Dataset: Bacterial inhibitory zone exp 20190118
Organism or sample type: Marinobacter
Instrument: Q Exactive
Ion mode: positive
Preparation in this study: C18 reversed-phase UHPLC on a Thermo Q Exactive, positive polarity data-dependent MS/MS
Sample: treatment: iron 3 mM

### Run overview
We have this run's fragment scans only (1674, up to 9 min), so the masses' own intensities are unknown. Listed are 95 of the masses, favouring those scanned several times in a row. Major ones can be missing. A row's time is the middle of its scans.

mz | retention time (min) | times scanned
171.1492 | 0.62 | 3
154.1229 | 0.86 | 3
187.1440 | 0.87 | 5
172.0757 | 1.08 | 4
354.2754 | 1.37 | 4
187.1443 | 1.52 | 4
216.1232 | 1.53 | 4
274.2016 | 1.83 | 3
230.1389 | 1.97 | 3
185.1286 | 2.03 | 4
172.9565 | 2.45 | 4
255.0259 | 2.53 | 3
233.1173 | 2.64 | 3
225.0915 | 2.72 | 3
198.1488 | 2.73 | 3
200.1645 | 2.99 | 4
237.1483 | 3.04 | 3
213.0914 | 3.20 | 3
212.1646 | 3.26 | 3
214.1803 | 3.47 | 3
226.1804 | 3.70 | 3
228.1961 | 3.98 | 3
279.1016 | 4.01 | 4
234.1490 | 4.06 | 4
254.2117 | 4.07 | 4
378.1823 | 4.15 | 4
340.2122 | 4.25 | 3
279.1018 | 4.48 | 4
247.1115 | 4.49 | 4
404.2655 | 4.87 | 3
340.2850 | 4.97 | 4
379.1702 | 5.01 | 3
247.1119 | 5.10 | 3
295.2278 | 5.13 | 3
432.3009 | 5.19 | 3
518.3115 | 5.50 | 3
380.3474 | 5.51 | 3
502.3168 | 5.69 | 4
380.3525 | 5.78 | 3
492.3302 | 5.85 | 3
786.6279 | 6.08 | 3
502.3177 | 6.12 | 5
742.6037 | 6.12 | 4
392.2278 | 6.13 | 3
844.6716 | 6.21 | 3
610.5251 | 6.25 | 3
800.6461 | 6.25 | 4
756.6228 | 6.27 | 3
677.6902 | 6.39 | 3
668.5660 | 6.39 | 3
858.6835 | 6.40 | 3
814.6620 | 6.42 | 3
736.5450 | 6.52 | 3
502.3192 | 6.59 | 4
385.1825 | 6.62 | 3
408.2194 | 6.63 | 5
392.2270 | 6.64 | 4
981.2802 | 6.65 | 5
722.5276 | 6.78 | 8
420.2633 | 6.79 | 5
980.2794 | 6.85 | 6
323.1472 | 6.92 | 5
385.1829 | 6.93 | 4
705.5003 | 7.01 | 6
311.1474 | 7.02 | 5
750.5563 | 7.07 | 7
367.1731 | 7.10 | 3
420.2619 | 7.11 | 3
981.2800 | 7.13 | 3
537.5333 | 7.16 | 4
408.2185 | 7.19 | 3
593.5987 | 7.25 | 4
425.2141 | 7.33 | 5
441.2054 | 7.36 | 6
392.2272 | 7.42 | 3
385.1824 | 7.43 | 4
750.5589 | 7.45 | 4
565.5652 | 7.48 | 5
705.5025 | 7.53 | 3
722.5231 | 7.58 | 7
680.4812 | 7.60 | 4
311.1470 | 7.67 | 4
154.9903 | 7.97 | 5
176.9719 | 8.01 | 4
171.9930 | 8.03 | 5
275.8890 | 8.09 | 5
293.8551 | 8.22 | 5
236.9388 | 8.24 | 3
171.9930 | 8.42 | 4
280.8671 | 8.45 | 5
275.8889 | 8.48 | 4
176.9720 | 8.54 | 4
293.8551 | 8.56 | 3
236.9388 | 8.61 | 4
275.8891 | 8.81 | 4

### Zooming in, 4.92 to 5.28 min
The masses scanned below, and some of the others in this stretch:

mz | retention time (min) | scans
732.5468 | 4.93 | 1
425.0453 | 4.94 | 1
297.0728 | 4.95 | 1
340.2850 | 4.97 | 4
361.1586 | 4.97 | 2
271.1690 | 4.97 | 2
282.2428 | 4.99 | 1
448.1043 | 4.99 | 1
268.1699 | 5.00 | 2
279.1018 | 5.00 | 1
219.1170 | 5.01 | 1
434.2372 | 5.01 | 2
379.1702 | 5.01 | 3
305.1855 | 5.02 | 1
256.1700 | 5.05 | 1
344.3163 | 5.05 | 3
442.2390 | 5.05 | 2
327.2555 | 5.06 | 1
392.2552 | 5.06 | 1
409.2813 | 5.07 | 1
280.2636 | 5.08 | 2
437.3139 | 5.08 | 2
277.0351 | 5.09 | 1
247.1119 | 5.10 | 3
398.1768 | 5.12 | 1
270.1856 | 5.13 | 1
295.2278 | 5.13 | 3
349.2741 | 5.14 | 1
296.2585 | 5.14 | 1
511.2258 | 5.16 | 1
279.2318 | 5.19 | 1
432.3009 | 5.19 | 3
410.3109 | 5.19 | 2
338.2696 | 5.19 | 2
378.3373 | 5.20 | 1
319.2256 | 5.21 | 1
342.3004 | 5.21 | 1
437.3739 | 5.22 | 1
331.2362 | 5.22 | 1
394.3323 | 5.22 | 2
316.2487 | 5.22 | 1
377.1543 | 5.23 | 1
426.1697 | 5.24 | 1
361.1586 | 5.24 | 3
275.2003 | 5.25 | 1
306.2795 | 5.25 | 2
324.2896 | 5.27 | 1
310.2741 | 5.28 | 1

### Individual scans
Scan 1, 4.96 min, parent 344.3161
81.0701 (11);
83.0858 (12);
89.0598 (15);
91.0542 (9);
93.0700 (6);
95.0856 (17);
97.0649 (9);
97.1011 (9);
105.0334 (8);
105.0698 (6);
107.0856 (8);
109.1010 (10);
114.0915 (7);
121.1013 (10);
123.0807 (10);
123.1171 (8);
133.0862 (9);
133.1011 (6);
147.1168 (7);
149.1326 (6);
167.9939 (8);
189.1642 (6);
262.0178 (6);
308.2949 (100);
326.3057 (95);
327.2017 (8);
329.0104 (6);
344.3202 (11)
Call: Likely formula C20H41NO3 ([M+H]+, ion C20H42NO3+).

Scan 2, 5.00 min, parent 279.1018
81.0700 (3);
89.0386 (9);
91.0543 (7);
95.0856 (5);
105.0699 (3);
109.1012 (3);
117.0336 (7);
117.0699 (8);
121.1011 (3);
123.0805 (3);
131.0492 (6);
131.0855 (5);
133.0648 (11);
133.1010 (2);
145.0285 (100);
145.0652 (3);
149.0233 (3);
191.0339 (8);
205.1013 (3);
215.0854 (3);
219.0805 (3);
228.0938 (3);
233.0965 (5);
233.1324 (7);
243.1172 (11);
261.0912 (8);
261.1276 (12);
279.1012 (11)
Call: Ion formula C18H15O3+; adduct and structure open.

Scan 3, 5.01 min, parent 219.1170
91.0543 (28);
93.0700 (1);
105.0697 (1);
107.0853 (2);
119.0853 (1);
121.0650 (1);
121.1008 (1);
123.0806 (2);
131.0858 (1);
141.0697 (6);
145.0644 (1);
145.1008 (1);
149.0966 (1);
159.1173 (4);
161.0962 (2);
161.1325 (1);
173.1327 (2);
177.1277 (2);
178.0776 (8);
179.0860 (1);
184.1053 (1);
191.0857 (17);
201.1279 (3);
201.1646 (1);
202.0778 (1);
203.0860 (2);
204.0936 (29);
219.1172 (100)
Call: Ion formula probably C17H15+.

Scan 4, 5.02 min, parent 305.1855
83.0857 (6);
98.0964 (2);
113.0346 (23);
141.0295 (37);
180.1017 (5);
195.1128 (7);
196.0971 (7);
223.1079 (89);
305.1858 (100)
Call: C17H25N2O3+ fits the precursor's mass; [M+H]+ of C17H24N2O3. Structure not assigned.

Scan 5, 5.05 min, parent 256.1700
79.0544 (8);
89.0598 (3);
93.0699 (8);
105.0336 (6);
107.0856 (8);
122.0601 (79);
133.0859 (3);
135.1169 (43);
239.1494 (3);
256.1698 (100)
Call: Ion formula C17H22NO+; adduct and structure open. Likely class: Benzene and substituted derivatives.

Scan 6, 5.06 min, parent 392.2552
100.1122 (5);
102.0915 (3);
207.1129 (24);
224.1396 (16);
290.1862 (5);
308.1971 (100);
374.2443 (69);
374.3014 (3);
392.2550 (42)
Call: Likely formula C21H33N3O4 ([M+H]+, ion C21H34N3O4+). Likely class: Benzene and substituted derivatives.
Structure candidates for C21H33N3O4 [M+H]+, most likely first: CC(C)(C)C(=O)Nc1cc(NC(=O)C(C)(C)C)c(O)c(NC(=O)C(C)(C)C)c1 (in silico), p=0.04 | CC(C)CC(=O)Nc1cc(NC(=O)CC(C)C)c(O)c(NC(=O)CC(C)C)c1 (in silico), p=0.04 | CCCCC(=O)Nc1cc(NC(=O)CCCC)c(O)c(NC(=O)CCCC)c1 (in silico), p=0.03 | not listed, p=0.89

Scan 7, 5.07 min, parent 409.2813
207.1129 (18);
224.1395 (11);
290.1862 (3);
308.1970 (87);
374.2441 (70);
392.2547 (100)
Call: Appears at about the same time as scan 6, and together they fit one molecule, C21H33N3O4, as [M+H]+ there and [M+NH4]+ here. The ion is then C21H37N4O4+.
Structure candidates for C21H33N3O4 [M+NH4]+, most likely first: CC(C)(C)C(=O)Nc1cc(NC(=O)C(C)(C)C)c(O)c(NC(=O)C(C)(C)C)c1 (in silico), p=0.17 | not listed, p=0.83

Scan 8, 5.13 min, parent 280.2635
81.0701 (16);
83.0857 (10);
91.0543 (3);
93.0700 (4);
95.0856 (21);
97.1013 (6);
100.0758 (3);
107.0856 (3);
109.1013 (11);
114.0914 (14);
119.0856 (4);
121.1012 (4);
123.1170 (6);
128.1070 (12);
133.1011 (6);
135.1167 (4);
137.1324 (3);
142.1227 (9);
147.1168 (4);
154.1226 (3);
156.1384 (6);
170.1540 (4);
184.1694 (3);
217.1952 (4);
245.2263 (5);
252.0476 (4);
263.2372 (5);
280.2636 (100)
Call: Ion formula C18H34NO+; adduct and structure open.

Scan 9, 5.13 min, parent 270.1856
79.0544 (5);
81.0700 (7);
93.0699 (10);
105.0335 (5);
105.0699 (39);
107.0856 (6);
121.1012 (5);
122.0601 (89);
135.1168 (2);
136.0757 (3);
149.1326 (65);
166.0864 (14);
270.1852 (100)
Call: Likely formula C18H23NO ([M+H]+, ion C18H24NO+). Likely class: Benzene and substituted derivatives.

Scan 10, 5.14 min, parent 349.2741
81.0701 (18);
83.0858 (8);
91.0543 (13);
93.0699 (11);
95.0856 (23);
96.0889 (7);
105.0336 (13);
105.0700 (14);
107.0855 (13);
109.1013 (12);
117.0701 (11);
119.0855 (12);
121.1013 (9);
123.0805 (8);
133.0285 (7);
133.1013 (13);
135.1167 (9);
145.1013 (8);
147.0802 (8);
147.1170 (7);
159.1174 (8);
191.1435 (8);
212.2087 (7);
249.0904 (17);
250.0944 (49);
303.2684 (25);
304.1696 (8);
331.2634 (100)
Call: Ion formula C22H37O3+; adduct and structure open.
Structure candidates for C22H36O3 [M+H]+, most likely first: CC=Cc1oc(CCCCCCCCCCCCC(=O)O)c(C)c1C (in silico), p=0.06 | CCCC=Cc1oc(CCCCCCCCCCC(=O)O)c(C)c1C, p=0.06 | not listed, p=0.88

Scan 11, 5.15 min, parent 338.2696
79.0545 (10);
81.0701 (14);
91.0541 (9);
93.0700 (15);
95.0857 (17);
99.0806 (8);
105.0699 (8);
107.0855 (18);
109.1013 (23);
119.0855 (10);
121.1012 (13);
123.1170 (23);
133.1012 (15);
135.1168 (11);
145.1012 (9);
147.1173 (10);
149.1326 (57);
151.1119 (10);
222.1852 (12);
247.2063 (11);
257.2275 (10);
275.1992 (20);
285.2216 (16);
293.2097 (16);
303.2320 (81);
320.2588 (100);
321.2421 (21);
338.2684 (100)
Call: Ion formula C20H36NO3+; adduct and structure open.

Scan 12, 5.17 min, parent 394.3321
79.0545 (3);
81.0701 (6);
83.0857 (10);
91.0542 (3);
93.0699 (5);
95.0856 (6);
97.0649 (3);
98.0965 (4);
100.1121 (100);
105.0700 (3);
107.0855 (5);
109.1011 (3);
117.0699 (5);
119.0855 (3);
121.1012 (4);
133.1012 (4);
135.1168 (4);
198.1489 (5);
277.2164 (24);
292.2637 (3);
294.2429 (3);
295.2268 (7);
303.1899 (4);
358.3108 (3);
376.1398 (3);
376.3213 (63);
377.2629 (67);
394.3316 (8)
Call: Likely formula C24H43NO3 ([M+H]+, ion C24H44NO3+).

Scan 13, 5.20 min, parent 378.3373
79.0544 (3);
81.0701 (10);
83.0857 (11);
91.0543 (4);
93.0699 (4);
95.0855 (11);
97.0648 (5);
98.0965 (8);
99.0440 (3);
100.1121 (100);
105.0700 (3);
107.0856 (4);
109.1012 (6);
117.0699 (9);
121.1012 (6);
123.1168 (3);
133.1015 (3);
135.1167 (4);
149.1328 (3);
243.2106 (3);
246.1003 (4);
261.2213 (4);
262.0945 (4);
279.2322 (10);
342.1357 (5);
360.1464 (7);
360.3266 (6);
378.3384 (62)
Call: Likely formula C24H43NO2 ([M+H]+, ion C24H44NO2+).

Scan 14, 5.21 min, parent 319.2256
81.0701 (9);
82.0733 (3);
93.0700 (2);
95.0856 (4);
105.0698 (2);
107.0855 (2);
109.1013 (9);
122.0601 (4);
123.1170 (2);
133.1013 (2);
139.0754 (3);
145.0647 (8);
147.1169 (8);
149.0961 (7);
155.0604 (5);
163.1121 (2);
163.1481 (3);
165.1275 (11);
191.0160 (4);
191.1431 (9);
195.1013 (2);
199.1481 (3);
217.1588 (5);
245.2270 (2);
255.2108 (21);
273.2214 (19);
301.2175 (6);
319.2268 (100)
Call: Likely formula C20H30O3 ([M+H]+, ion C20H31O3+). Likely class: Prenol lipids.

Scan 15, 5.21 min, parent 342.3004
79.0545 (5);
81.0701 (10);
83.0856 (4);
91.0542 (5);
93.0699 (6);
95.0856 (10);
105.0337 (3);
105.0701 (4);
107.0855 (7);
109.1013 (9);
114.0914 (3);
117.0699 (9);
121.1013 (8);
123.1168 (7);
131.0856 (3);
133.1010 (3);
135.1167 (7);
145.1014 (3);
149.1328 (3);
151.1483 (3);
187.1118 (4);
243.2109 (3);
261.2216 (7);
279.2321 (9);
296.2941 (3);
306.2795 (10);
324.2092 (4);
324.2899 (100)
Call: Ion formula C20H40NO3+; adduct and structure open.

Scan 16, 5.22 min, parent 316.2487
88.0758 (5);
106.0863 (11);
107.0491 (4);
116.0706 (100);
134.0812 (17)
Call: Ion formula C17H34NO4+; adduct and structure open. Likely class: Fatty Acyls.

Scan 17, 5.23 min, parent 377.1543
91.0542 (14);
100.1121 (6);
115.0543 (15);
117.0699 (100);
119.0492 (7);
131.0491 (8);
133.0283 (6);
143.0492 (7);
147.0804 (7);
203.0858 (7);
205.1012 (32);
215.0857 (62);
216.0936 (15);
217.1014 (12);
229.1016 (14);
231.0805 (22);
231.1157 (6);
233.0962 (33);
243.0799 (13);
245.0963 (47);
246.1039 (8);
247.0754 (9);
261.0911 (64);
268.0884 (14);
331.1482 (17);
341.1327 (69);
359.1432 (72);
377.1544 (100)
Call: Ion formula C27H21O2+; adduct and structure open.

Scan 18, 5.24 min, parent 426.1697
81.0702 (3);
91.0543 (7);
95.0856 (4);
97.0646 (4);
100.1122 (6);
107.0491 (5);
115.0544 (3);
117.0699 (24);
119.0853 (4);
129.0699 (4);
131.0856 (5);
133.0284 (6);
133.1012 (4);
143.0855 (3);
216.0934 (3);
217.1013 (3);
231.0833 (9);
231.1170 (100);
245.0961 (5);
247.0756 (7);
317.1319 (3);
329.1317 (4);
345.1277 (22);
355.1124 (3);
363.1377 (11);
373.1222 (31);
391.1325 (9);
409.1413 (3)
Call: Ion formula probably C27H24NO4+.

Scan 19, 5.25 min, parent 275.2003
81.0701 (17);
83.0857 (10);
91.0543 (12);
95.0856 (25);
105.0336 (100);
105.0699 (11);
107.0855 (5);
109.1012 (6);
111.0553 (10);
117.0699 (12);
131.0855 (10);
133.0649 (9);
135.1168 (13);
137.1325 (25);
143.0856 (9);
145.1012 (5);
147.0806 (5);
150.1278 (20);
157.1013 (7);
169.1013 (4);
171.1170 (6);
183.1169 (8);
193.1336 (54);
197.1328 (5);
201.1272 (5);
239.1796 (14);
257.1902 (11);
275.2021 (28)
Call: Ion formula C18H27O2+; adduct and structure open.

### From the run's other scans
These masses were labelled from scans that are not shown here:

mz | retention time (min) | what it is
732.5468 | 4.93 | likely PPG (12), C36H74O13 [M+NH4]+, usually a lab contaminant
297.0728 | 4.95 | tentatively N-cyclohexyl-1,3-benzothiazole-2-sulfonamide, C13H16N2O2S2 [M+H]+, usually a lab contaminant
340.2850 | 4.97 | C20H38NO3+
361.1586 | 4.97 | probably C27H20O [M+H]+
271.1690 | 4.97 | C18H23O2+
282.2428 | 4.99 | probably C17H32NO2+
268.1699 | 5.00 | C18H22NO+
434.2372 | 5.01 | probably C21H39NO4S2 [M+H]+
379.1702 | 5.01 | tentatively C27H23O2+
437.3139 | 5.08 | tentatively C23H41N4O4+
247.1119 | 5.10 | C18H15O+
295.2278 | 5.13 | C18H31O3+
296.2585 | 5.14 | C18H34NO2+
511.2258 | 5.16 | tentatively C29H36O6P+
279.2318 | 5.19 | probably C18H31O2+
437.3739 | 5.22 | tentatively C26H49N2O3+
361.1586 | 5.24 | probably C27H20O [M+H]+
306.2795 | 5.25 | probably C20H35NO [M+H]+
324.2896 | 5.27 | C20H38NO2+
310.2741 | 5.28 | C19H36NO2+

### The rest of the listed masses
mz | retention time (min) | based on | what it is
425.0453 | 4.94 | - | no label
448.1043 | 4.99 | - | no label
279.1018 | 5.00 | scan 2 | C18H15O3+
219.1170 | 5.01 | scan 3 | tentatively C17H15+
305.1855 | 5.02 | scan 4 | probably C17H24N2O3 [M+H]+
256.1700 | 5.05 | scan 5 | C17H22NO+
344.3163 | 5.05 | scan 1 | probably C20H41NO3 [M+H]+
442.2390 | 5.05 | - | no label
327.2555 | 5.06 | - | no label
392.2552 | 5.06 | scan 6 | probably C21H33N3O4 [M+H]+
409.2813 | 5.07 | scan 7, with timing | probably [M+NH4]+ of the molecule that gives 392.2552 (C21H33N3O4)
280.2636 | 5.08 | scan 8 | C18H34NO+
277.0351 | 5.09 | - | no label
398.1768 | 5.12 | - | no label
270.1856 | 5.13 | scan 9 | probably C18H23NO [M+H]+
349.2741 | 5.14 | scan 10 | C22H37O3+
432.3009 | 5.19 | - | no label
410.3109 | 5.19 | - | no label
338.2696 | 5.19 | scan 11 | C20H36NO3+
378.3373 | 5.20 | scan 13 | probably C24H43NO2 [M+H]+
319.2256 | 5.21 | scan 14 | probably C20H30O3 [M+H]+
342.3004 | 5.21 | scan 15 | C20H40NO3+
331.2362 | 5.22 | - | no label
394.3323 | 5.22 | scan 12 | probably C24H43NO3 [M+H]+
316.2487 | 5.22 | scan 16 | C17H34NO4+
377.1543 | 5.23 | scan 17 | C27H21O2+
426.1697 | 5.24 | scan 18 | tentatively C27H24NO4+
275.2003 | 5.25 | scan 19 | C18H27O2+

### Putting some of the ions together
- At 5.06 min, 2 masses probably come from one molecule, C21H33N3O4: 392.2552 [M+H]+ and 409.2813 [M+NH4]+.